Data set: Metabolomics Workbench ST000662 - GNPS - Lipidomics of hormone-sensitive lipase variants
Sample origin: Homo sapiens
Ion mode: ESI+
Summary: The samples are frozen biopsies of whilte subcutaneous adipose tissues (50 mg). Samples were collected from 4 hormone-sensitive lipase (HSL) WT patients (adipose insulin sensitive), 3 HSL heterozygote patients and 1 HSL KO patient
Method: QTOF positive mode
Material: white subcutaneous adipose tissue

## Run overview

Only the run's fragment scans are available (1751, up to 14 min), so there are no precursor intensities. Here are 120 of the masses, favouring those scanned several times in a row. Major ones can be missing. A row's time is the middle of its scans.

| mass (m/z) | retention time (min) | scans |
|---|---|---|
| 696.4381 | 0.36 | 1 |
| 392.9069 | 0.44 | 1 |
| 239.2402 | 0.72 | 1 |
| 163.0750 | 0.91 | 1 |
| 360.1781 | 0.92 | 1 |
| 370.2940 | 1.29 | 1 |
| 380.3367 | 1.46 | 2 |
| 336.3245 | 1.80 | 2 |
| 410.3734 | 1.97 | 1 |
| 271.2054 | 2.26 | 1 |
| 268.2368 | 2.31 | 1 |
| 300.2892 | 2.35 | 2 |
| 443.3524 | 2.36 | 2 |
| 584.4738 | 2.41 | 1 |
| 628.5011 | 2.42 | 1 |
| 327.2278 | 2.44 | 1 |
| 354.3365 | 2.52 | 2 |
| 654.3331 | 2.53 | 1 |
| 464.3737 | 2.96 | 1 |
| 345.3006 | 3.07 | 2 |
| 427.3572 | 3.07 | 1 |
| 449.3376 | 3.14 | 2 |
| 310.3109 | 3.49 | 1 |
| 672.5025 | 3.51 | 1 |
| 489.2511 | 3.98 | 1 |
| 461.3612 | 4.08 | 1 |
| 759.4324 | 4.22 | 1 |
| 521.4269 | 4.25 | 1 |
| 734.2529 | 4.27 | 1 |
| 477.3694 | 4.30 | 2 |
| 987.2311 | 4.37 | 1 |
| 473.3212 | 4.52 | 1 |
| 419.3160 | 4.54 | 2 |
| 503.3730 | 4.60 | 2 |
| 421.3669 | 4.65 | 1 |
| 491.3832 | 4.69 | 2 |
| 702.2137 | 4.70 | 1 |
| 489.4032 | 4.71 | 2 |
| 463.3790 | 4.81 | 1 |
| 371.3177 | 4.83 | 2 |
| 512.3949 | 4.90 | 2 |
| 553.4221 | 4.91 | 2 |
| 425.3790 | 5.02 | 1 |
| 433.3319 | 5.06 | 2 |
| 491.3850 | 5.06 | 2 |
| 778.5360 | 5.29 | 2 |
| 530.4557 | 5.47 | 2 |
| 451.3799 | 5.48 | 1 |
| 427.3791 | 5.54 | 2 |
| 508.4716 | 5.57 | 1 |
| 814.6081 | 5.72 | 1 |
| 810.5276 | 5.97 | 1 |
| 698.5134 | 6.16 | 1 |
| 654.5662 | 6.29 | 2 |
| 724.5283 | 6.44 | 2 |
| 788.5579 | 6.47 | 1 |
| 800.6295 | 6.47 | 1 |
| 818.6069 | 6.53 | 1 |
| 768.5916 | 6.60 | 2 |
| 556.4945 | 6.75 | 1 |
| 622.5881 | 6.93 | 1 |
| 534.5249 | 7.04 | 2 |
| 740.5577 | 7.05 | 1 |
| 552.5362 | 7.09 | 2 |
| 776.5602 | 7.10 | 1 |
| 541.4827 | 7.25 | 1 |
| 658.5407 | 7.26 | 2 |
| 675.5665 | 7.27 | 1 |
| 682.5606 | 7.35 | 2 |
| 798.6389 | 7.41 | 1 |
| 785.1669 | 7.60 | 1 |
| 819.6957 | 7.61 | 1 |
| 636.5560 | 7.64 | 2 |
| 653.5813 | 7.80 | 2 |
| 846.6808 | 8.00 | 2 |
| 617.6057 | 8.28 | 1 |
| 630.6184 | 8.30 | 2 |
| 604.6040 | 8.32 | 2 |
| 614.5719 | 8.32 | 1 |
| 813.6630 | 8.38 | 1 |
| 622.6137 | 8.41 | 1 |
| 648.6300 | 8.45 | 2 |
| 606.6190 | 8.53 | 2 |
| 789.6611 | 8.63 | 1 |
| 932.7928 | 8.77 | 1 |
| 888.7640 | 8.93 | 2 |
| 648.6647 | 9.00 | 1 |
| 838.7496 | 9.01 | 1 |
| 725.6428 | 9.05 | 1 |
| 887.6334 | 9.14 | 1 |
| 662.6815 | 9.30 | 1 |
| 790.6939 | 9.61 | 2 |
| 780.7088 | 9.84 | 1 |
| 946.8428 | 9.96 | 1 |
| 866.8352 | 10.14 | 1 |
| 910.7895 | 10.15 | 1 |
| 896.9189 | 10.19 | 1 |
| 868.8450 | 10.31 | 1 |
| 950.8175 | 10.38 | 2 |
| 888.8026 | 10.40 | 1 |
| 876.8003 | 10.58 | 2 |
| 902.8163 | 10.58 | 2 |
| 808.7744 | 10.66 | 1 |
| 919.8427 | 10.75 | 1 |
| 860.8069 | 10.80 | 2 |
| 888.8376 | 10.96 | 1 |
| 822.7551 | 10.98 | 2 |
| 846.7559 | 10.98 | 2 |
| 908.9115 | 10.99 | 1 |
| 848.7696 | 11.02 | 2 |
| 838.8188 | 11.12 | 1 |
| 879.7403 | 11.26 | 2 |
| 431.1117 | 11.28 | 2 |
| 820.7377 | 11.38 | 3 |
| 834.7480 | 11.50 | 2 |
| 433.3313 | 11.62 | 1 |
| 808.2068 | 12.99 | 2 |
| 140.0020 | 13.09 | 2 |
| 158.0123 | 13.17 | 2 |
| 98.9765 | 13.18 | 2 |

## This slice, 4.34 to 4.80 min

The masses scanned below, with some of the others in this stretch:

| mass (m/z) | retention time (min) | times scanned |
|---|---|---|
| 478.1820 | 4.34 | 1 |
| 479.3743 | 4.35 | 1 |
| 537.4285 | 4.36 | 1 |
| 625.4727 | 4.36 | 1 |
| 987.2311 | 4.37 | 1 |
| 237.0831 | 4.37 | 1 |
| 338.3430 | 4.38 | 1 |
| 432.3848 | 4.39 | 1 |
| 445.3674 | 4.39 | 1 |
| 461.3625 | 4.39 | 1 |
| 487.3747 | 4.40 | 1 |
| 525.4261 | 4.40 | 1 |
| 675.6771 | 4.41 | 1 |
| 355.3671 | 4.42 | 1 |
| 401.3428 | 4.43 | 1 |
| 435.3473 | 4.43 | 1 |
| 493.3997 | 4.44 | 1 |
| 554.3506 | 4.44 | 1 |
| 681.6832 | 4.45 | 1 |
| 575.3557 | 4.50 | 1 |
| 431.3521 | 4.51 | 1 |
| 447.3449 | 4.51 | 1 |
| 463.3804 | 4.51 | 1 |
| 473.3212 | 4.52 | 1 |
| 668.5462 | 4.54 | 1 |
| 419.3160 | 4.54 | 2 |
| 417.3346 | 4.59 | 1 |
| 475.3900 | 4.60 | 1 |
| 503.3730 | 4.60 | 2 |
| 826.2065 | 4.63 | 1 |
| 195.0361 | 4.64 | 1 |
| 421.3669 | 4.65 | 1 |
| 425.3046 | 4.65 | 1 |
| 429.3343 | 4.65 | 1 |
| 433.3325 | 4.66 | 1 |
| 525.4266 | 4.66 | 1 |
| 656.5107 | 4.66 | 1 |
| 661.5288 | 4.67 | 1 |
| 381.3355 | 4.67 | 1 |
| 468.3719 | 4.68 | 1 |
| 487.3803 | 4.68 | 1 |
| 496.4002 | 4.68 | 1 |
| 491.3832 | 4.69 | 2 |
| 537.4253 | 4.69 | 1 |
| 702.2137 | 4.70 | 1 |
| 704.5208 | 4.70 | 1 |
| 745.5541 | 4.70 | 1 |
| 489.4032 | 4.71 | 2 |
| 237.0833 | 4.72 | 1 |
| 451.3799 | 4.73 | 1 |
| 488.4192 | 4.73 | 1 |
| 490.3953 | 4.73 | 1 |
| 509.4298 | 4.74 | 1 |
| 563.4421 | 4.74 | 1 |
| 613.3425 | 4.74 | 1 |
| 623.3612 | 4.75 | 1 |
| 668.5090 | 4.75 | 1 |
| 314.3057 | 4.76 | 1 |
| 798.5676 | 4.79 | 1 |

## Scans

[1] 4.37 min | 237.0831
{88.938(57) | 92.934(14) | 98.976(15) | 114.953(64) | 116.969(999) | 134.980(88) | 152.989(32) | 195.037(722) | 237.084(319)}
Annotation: Reads as inorganic or metal-containing ion.

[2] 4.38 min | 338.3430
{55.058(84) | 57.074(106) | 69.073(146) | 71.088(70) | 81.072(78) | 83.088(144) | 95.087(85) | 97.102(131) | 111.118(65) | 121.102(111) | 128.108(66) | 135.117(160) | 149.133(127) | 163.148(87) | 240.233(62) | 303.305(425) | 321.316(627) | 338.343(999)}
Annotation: Composition C22H44NO+; not identified further.

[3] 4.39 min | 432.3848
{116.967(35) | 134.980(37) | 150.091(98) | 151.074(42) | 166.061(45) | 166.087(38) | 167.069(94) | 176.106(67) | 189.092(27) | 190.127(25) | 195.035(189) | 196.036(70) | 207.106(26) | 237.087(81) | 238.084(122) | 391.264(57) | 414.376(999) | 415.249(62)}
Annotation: Fragments: 414.376 C28H48NO+, 150.091 C9H12NO+. Tentative composition C28H50NO2+.
Ranked candidates for C28H49NO2 [M+H]+:
- Cc1c(C)c2c(c(N)c1O)CCC(C)(CCCC(C)CCCC(C)CCCC(C)C)O2 (0.13)
- other (0.87)

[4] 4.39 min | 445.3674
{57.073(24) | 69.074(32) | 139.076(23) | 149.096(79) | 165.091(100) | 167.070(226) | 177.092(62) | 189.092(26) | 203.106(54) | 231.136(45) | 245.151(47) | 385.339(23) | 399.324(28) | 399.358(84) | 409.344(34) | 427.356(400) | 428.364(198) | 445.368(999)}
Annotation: Composition C29H49O3+; not identified further. A better scan would help confirm this.

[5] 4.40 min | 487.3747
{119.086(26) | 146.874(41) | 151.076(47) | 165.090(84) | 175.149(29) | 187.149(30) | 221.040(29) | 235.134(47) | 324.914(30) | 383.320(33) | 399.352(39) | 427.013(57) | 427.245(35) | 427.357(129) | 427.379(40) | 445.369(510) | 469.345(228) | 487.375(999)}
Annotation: Neutral losses: C2H4O2 to 427.357. Low-mass fragments fit 119.086 C9H11+.

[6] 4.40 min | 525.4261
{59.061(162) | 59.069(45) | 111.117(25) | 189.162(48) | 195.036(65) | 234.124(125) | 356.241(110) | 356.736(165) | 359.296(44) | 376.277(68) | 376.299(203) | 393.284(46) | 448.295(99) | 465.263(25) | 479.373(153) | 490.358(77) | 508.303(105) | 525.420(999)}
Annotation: Low-mass fragments fit 111.117 C8H15+, 59.061 C2H7N2+.

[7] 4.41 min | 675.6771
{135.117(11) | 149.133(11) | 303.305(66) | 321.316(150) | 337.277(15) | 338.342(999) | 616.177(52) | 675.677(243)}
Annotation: Composition C44H87N2O2+; not identified further. Class: Fatty Acyls.

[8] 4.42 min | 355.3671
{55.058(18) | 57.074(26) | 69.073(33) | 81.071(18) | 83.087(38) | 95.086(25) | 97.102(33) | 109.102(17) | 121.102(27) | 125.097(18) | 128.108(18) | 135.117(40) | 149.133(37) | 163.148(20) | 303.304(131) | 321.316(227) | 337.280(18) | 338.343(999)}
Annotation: Tentative composition C22H47N2O+.

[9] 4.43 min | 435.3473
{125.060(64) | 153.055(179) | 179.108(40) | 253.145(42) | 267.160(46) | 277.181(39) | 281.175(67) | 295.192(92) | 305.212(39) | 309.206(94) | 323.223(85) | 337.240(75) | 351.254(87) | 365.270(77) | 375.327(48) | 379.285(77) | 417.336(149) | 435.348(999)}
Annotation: Assigned product ions: 417.336 C27H45O3+, 309.206 C18H29O4+, 295.192 C17H27O4+, 153.055 C8H9O3+. Tentative composition C27H47O4+.

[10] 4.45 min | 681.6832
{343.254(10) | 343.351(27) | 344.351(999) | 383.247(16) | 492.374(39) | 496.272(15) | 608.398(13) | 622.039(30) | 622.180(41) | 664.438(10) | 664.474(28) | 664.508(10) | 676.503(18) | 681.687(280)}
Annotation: Candidate ion formulas, none certain: C43H89N2O3+, score 0.11.

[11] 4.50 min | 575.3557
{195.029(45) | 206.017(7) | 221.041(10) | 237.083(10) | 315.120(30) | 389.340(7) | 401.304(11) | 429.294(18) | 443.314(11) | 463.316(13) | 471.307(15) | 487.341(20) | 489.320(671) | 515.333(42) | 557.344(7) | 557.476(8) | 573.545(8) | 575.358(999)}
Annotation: Tentative composition C31H52NaO8+.

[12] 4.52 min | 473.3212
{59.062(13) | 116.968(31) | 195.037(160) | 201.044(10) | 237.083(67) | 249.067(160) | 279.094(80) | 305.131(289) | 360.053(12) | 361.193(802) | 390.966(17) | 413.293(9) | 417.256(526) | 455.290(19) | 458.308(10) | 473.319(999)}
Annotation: Likely formula C29H45O3P ([M+H]+, ion C29H46O3P+). Class: Benzene and substituted derivatives.
Ranked candidates for C29H45O3P [M+H]+:
- bis(2,4-ditert-butylphenyl) methyl phosphite, COP(Oc1ccc(C(C)(C)C)cc1C(C)(C)C)Oc1ccc(C(C)(C)C)cc1C(C)(C)C (0.23)
- CC(C)(C)c1ccc(OP(C)(=O)Oc2ccc(C(C)(C)C)cc2C(C)(C)C)c(C(C)(C)C)c1 (0.21)
- other (0.56)

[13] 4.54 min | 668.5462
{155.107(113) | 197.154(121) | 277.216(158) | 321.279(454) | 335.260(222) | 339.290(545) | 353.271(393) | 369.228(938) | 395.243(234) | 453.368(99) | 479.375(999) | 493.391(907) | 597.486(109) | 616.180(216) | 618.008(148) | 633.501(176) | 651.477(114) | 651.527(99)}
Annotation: Peaks explained: 493.391 C30H53O5+, 479.375 C29H51O5+, 369.228 C20H33O6+, 353.271 C21H37O4+, 339.290 C21H39O3+, 321.279 C21H37O2+. Tentative composition C39H74NO7+.

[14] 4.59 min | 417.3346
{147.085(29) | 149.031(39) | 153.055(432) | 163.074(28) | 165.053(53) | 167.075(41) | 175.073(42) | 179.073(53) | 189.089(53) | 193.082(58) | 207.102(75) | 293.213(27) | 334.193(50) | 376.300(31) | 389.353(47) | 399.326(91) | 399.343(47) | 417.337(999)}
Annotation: Peaks explained: 399.326 C27H43O2+, 153.055 C8H9O3+. Tentative composition C27H45O3+.

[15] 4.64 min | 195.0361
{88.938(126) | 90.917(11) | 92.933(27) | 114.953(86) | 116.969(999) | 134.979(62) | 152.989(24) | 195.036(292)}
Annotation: Reads as inorganic or metal-containing ion.

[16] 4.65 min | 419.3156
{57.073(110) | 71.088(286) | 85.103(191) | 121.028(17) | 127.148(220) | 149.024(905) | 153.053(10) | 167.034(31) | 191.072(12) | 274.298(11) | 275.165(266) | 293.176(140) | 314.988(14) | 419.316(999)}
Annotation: Assigned product ions: 275.165 C17H23O3+, 149.024 C8H5O3+, 127.148 C9H19+. [M+H]+ of C26H42O4; probably Diisononyl phthalate, CC(C)CCCCCCOC(=O)c1ccccc1C(=O)OCCCCCCC(C)C or a near isomer. Class: Benzene and substituted derivatives.
Ranked candidates for C26H42O4 [M+H]+:
- Diisononyl phthalate, CC(C)CCCCCCOC(=O)c1ccccc1C(=O)OCCCCCCC(C)C (0.42)
- Bis(3,5,5-trimethylhexyl) phthalate, CC(CCOC(=O)c1ccccc1C(=O)OCCC(C)CC(C)(C)C)CC(C)(C)C (0.08)
- other (0.50)

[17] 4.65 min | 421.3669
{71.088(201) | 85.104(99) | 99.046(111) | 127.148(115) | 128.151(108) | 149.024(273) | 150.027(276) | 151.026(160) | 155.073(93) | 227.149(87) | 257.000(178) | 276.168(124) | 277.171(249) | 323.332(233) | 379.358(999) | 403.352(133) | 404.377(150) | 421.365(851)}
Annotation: Tentative composition C27H49O3+. A better scan would help confirm this.

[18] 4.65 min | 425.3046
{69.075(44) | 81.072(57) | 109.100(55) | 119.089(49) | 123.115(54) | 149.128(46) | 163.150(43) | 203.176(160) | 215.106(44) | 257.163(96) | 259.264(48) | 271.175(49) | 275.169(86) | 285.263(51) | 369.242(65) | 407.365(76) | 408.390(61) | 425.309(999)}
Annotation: Tentative composition C28H41O3+. This spectrum alone may not be enough to confirm it.

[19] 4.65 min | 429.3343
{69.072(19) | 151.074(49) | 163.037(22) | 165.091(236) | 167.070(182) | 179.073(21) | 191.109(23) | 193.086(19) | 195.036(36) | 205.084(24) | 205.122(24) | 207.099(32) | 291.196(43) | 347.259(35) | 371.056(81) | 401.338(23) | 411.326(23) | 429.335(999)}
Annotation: Composition C28H45O3+; not identified further.

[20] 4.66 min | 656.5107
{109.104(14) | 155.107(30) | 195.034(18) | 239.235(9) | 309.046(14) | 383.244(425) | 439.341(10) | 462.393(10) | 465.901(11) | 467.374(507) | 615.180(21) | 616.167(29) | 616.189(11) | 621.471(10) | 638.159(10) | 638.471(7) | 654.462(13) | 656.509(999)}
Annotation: Tentative composition C37H70NO8+.

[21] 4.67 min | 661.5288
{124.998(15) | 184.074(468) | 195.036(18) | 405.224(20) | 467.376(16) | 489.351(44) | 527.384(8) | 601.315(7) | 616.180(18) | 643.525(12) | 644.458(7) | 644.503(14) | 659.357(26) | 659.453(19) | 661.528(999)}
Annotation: [M+H]+ of SM 31:1;O2, C36H73N2O6P (rule-based lipid annotation).

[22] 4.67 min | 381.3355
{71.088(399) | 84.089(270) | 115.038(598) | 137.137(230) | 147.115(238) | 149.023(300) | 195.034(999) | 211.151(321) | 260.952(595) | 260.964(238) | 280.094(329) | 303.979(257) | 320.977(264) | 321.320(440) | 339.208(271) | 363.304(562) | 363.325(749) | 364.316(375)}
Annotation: Neutral losses: H2O to 363.325.

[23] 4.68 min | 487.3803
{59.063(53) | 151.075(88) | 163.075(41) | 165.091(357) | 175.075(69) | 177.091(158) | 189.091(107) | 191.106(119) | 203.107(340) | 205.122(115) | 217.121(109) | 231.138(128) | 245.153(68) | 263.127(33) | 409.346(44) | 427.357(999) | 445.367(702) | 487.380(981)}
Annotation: Assigned product ions: 445.367 C29H49O3+, 427.357 C29H47O2+, 203.107 C13H15O2+, 165.091 C10H13O2+. Composition C31H51O4+; not identified further. Class: Prenol lipids.

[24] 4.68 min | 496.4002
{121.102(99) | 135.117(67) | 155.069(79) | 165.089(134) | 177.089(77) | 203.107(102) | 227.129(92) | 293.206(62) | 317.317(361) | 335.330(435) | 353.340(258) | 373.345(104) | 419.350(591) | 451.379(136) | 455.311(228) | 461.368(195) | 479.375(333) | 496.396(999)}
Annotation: Neutral losses: NH3 to 479.375, CH3NO to 451.379. Low-mass fragments fit 135.117 C10H15+, 121.102 C9H13+.

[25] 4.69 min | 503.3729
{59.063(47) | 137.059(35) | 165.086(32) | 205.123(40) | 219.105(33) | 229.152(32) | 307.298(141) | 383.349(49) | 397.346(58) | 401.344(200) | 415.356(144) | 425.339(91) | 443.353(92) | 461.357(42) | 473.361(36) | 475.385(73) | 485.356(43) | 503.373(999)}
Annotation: Tentative composition C31H51O5+.

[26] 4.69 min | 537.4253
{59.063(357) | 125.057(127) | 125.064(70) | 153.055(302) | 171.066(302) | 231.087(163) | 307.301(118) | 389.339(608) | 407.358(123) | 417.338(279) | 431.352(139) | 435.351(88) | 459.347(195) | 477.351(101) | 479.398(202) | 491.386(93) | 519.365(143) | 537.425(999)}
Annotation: Neutral losses: C2H6O to 491.386.

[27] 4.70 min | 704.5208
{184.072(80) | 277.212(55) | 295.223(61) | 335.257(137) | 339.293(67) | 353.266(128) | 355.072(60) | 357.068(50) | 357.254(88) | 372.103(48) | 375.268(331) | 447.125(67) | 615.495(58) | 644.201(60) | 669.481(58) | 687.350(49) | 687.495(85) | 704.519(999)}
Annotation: Candidate ion formulas, none certain: C40H70N3O7+, score 0.46. Neutral losses: NH3 to 687.495, H2O + NH3 to 669.481.

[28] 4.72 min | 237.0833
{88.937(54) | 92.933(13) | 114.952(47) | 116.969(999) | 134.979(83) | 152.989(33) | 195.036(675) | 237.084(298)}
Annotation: Reads as inorganic or metal-containing ion.

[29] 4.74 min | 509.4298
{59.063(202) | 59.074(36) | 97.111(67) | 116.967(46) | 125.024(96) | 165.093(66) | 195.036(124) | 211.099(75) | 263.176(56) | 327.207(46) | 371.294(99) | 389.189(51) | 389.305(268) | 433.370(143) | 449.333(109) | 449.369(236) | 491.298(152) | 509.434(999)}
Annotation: Low-mass fragments fit 125.024 C6H5O3+.

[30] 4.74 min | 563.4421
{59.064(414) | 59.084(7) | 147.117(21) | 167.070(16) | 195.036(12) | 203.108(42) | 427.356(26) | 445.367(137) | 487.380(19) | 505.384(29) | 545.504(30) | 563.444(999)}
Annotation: Tentative composition C33H59N2O5+. Another ion of the same compound would help confirm this.

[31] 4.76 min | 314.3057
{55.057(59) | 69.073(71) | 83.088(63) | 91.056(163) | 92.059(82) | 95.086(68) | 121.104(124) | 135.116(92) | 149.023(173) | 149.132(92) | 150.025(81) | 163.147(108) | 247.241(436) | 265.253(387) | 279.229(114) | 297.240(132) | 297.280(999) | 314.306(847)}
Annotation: Fragment formulas: 297.280 C19H37O2+, 265.253 C18H33O+, 247.241 C18H31+, 135.116 C10H15+. Composition C19H40NO2+; not identified further.

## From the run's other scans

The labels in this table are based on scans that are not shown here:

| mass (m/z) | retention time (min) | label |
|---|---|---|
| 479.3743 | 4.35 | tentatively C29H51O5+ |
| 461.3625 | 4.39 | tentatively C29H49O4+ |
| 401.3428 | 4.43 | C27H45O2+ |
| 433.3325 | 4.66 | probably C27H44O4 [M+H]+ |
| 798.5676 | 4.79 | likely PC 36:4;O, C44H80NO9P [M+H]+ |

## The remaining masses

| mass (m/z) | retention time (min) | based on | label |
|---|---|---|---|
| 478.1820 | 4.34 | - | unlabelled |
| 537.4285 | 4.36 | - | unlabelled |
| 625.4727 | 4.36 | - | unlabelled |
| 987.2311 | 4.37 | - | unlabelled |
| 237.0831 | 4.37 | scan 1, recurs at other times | probably an inorganic or metal-containing ion (perhaps background, or a peak's tail) |
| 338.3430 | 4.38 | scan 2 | C22H44NO+ |
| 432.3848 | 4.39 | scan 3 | tentatively C28H50NO2+ |
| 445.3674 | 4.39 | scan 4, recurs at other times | probably C29H49O3+ (perhaps background, or a peak's tail) |
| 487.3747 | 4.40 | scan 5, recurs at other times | unlabelled (perhaps background, or a peak's tail) |
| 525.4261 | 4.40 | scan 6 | unlabelled |
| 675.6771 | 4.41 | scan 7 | C44H87N2O2+ |
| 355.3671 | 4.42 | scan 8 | tentatively C22H47N2O+ |
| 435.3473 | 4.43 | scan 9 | tentatively C27H47O4+ |
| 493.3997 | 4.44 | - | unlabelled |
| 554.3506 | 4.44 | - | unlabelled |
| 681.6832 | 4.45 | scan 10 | unlabelled |
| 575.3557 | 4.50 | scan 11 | tentatively C31H52NaO8+ |
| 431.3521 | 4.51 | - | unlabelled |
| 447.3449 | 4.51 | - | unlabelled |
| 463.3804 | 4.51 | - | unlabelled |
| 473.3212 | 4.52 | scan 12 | probably C29H45O3P [M+H]+ |
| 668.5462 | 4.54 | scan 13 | tentatively C39H74NO7+ |
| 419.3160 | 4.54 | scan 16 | likely Diisononyl phthalate or an isomer, C26H42O4 [M+H]+, usually a lab contaminant |
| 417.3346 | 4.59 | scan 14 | tentatively C27H45O3+ |
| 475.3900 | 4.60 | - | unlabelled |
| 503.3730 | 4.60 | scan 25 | tentatively C31H51O5+ |
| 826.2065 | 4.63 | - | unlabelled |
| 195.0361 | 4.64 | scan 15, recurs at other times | probably an inorganic or metal-containing ion (perhaps background, or a peak's tail) |
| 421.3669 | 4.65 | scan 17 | tentatively C27H49O3+ |
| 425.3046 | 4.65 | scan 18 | tentatively C28H41O3+ |
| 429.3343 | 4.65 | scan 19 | C28H45O3+ |
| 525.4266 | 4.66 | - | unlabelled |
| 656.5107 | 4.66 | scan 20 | tentatively C37H70NO8+ |
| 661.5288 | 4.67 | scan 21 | SM 31:1;O2, C36H73N2O6P [M+H]+ |
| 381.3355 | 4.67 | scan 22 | unlabelled |
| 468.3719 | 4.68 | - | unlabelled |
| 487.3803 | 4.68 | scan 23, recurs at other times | C31H51O4+ (perhaps background, or a peak's tail) |
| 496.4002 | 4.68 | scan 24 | unlabelled |
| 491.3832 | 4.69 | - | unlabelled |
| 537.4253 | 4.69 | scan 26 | unlabelled |
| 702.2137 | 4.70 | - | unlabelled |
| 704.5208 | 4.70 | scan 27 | unlabelled |
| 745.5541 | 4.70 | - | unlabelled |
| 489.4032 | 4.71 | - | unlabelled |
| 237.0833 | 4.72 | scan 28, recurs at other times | probably an inorganic or metal-containing ion (perhaps background, or a peak's tail) |
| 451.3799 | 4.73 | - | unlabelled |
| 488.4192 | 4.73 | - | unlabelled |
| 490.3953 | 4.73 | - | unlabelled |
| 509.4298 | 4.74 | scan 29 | unlabelled |
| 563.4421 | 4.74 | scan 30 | tentatively C33H59N2O5+ |
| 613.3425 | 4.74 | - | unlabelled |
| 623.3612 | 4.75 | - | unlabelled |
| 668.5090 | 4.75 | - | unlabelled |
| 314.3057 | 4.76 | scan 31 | C19H40NO2+ |